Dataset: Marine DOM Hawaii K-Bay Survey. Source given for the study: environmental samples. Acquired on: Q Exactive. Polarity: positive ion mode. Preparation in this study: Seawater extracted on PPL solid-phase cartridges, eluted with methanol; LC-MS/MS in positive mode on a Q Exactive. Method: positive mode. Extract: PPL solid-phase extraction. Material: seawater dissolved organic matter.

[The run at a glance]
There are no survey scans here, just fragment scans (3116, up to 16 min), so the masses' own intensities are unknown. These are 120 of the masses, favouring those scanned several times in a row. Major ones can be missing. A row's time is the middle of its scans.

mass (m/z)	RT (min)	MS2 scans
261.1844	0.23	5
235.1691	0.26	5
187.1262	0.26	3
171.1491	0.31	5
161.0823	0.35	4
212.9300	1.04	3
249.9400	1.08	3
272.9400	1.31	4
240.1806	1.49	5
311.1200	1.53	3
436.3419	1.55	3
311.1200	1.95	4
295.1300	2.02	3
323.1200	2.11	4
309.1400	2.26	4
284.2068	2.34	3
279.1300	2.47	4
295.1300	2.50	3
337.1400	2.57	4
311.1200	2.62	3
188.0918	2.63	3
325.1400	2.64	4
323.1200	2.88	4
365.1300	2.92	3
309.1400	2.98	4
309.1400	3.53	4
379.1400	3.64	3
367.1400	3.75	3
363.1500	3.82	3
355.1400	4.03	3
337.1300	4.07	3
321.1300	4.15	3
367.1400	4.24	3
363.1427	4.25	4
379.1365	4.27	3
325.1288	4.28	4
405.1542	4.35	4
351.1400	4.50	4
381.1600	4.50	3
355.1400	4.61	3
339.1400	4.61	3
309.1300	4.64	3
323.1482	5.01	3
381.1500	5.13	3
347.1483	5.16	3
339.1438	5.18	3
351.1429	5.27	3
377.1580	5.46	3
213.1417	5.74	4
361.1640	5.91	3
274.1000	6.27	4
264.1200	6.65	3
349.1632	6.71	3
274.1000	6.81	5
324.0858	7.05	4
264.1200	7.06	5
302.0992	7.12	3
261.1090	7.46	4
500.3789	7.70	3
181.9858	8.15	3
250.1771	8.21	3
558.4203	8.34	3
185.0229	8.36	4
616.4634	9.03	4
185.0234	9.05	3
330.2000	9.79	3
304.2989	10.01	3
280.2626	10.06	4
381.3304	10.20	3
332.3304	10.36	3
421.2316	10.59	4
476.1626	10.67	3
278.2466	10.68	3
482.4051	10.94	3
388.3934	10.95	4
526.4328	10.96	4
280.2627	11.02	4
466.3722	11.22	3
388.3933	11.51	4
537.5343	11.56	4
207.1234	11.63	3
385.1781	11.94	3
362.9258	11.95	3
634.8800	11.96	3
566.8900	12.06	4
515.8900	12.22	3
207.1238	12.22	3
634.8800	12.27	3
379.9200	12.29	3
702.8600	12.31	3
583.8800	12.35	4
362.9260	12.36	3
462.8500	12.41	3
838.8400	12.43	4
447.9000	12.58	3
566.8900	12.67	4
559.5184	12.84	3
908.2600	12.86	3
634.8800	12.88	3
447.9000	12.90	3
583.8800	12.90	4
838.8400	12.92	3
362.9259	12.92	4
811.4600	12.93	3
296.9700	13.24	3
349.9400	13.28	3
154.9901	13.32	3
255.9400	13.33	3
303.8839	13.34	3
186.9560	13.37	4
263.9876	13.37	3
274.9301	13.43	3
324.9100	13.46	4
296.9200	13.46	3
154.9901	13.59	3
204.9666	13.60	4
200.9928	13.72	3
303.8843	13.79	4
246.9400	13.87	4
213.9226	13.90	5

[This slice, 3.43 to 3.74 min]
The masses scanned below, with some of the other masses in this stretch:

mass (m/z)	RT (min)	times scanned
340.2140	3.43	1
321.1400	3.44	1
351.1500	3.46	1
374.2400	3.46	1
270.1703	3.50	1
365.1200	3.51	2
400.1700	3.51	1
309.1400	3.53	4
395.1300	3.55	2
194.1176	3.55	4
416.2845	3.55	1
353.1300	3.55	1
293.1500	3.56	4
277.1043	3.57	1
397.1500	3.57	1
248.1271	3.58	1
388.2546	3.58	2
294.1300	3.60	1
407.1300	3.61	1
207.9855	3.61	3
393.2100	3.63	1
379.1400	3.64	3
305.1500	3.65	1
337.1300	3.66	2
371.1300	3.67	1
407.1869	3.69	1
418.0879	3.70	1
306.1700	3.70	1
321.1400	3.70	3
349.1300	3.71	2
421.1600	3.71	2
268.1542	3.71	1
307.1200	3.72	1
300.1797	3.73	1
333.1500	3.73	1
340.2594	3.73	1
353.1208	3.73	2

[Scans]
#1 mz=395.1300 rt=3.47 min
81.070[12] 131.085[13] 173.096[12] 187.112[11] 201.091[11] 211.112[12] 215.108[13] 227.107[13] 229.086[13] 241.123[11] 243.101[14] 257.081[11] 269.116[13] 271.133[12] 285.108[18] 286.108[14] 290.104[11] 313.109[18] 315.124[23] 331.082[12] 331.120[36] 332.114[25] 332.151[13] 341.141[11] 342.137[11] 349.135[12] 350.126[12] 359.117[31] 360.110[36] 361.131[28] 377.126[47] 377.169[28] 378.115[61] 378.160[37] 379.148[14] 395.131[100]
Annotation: Reads as metal adduct ion.

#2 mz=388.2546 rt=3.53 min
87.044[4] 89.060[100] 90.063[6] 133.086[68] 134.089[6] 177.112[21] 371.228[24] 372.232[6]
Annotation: Likely Octaethylene glycol, OCCOCCOCCOCCOCCOCCOCCOCCO (C16H34O9, [M+NH4]+). Class: Organooxygen compounds.
Chance of each structure for C16H34O9 [M+NH4]+: 0.90 Octaethylene glycol, OCCOCCOCCOCCOCCOCCOCCOCCO | 0.10 not listed
Assigned peaks: 371.228 C16H35O9+ loss of NH3 | 177.112 C8H17O4+ | 133.086 C6H13O3+ | 89.060 C4H9O2+ | 87.044 C4H7O2+

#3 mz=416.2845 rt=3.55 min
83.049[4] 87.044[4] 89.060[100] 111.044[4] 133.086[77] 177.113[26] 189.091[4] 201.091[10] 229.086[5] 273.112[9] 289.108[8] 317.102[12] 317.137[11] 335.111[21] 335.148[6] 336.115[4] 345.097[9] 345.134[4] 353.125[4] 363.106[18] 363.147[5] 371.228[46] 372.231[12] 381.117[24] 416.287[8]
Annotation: Likely formula C18H38O9 ([M+NH4]+, ion C18H42NO9+). Class: Organooxygen compounds.
Assigned peaks: 416.287 C18H42NO9+ (precursor) | 371.228 C16H35O9+ loss of C2H7N | 201.091 C13H13O2+ | 189.091 C12H13O2+ | 177.113 C8H17O4+ | 133.086 C6H13O3+ | 111.044 C6H7O2+ | 89.060 C4H9O2+ | 87.044 C4H7O2+ | 83.049 C5H7O+

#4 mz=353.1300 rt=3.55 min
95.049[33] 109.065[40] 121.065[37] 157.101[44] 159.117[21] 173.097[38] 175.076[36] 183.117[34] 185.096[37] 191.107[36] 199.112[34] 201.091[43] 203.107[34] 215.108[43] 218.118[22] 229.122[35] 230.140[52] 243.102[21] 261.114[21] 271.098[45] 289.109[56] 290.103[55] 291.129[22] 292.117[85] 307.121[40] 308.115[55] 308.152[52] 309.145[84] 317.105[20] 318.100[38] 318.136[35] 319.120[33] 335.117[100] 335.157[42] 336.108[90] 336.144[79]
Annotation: By mass alone: 159.117 C12H15+, 157.101 C12H13+, 121.065 C8H9O+, 109.065 C7H9O+.

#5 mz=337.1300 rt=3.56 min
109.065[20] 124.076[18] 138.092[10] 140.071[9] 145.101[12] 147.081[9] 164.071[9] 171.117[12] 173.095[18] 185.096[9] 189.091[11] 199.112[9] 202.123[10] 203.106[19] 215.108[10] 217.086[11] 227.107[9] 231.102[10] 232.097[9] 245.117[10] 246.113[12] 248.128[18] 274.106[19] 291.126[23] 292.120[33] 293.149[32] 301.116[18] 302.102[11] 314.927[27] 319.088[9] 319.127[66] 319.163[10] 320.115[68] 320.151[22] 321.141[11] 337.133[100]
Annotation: Likely calcium adduct ion: CaC14H23N3O4+. This scan alone may not settle the call.

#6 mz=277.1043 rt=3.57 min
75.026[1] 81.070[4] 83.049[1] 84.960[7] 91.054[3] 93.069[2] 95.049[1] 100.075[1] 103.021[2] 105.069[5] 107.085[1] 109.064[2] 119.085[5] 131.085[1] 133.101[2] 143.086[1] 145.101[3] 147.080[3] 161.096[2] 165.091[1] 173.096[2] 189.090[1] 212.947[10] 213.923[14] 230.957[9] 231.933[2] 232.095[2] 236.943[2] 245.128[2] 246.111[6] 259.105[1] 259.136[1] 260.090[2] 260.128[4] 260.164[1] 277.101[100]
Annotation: By mass alone: 145.101 C11H13+, 133.101 C10H13+, 131.085 C10H11+, 119.085 C9H11+, 107.085 C8H11+, 105.069 C8H9+, 93.069 C7H9+, 91.054 C7H7+, 83.049 C5H7O+, 81.070 C6H9+. Possible markers: 91.054 (benzyl or tropylium).

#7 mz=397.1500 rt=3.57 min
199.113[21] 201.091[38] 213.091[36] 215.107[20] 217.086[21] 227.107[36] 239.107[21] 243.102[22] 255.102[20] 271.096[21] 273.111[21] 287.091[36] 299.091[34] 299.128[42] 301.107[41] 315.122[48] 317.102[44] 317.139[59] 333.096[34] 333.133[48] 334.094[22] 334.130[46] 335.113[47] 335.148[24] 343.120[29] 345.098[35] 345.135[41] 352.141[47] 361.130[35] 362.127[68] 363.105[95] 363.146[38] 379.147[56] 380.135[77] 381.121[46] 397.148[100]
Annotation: Likely calcium adduct ion: CaC16H30O7Na+.

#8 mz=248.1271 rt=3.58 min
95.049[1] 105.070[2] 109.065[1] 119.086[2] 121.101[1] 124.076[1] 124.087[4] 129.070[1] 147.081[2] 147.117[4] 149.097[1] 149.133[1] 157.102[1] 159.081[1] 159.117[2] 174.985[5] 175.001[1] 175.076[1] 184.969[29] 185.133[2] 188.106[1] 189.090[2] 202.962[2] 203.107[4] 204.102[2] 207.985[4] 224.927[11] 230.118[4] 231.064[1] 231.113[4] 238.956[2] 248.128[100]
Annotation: Best ion formula, uncertain: C14H18NO3+. This scan alone may not settle the call.

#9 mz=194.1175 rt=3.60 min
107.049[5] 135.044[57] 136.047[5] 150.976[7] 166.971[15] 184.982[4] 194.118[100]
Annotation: The ion is C11H16NO2+.
Assigned peaks: 194.118 C11H16NO2+ (precursor) | 135.044 C8H7O2+ loss of C3H9N | 107.049 C7H7O+ loss of C4H9NO

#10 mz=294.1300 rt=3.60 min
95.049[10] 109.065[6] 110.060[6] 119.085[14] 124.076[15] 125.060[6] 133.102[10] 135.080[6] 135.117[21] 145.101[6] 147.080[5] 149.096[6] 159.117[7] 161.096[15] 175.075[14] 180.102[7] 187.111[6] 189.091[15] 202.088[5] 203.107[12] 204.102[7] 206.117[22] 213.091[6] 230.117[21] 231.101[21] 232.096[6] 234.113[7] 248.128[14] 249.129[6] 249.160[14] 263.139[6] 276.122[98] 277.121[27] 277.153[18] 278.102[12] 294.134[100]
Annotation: By mass alone: 149.096 C10H13O+, 135.117 C10H15+, 135.080 C9H11O+, 133.102 C10H13+, 119.085 C9H11+, 110.060 C6H8NO+, 109.065 C7H9O+, 95.049 C6H7O+.

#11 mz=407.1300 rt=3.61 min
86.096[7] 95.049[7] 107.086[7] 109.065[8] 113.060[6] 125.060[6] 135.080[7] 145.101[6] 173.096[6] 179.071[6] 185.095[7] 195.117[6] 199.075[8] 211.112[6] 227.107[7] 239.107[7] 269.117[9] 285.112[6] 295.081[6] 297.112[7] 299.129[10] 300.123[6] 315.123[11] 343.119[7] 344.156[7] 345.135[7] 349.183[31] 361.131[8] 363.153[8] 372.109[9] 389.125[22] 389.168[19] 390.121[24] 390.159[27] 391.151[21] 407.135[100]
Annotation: By mass alone: 145.101 C11H13+, 125.060 C7H9O2+, 109.065 C7H9O+, 107.086 C8H11+, 95.049 C6H7O+, 86.096 C5H12N+. Possible markers: 86.096 (leucine or isoleucine immonium).

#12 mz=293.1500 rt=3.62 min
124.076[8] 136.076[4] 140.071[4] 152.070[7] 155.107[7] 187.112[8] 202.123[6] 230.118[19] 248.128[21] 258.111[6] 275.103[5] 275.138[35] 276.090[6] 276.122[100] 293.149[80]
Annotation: The ion is C15H21N2O4+.
Assigned peaks: 293.149 C15H21N2O4+ (precursor) | 276.122 C15H18NO4+ loss of NH3 | 275.138 C15H19N2O3+ loss of H2O | 258.111 C15H16NO3+ loss of H2O + NH3 | 248.128 C14H18NO3+ loss of CH3NO | 230.118 C14H16NO2+ loss of CH5NO2 | 202.123 C13H16NO+ loss of C2H5NO3 | 187.112 C13H15O+ loss of C2H6N2O3 | 155.107 C9H15O2+ loss of C6H6N2O2 | 152.070 C8H10NO2+ loss of C7H11NO2 | 140.071 C7H10NO2+ loss of C8H11NO2 | 136.076 C8H10NO+ loss of C7H11NO3 | 124.076 C7H10NO+ loss of C8H11NO3

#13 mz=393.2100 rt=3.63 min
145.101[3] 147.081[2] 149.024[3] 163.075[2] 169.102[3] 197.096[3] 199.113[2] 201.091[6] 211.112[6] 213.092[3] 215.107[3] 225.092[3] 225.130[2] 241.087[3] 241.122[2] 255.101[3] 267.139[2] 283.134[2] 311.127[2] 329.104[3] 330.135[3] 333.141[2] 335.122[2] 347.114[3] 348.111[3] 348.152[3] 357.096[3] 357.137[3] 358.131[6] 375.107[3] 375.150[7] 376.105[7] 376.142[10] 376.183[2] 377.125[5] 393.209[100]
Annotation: Appears at about the same time as scan 2, and together they fit one molecule, C16H34O9, as [M+NH4]+ there and [M+Na]+ here. That would make the ion C16H34NaO9+.

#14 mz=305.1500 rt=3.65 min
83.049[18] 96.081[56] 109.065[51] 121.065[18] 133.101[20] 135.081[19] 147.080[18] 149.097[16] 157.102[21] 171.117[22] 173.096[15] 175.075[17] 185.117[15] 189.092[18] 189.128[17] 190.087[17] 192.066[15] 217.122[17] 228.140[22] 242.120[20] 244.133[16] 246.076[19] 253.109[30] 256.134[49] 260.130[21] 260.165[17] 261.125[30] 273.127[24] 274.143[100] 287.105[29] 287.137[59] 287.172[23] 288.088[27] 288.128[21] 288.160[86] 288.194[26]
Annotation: Precursor loses CH3NO to 260.130, C3H9N to 246.076. By mass alone: 171.117 C13H15+, 157.102 C12H13+, 149.097 C10H13O+, 135.081 C9H11O+, 133.101 C10H13+, 121.065 C8H9O+, 109.065 C7H9O+, 96.081 C6H10N+, 83.049 C5H7O+.

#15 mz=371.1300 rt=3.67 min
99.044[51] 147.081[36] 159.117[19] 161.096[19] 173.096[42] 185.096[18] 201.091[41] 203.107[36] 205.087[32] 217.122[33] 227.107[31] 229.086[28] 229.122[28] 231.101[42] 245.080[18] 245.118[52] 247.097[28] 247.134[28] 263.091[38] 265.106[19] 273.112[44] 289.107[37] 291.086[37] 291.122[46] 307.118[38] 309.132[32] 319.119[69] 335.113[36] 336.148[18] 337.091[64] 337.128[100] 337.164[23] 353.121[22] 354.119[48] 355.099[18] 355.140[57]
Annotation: Precursor loses H2O to 353.121. By mass alone: 159.117 C12H15+, 99.044 C5H7O2+.

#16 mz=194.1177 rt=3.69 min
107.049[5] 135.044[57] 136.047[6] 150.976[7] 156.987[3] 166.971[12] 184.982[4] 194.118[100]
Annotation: The ion is C11H16NO2+.
Assigned peaks: 194.118 C11H16NO2+ (precursor) | 135.044 C8H7O2+ loss of C3H9N | 107.049 C7H7O+ loss of C4H9NO

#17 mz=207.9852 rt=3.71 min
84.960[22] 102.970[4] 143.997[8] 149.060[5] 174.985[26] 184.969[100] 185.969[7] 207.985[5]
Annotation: Reads as inorganic or metal-containing ion.

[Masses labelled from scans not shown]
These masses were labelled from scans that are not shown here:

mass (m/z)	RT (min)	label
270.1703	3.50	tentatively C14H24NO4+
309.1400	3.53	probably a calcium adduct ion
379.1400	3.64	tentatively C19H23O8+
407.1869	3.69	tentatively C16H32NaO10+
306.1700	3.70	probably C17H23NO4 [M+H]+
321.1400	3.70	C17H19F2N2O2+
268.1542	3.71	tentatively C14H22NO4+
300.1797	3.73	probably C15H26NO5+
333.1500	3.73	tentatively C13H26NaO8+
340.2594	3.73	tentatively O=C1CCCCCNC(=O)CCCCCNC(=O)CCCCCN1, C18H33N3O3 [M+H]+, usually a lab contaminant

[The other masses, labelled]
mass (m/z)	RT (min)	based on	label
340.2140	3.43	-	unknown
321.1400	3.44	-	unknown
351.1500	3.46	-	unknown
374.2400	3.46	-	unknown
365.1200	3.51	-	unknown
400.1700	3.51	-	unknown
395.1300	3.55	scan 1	probably a metal adduct ion
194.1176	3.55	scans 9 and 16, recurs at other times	C11H16NO2+ (perhaps background, or a peak's tail)
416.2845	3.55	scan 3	probably C18H38O9 [M+NH4]+, in a PEG-type series, so probably a contaminant
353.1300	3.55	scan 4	unknown
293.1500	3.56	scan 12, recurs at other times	C15H21N2O4+ (perhaps background, or a peak's tail)
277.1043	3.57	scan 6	unknown
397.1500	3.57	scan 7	probably a calcium adduct ion
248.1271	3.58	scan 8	tentatively C14H18NO3+
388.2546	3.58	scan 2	likely Octaethylene glycol, C16H34O9 [M+NH4]+, usually a lab contaminant
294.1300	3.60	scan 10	unknown
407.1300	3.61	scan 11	unknown
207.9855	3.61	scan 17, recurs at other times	probably an inorganic or metal-containing ion (perhaps background, or a peak's tail)
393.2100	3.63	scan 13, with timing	probably [M+Na]+ of the molecule that gives 388.2546 (likely Octaethylene glycol), usually a lab contaminant
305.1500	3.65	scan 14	unknown
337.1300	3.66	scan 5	probably a calcium adduct ion
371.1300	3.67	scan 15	unknown
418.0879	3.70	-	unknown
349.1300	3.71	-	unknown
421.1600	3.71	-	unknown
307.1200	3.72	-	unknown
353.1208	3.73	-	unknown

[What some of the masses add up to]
- At 3.58 min, 2 masses probably come from one molecule, likely Octaethylene glycol (C16H34O9), usually a lab contaminant: 388.2546 [M+NH4]+ and 393.2100 [M+Na]+.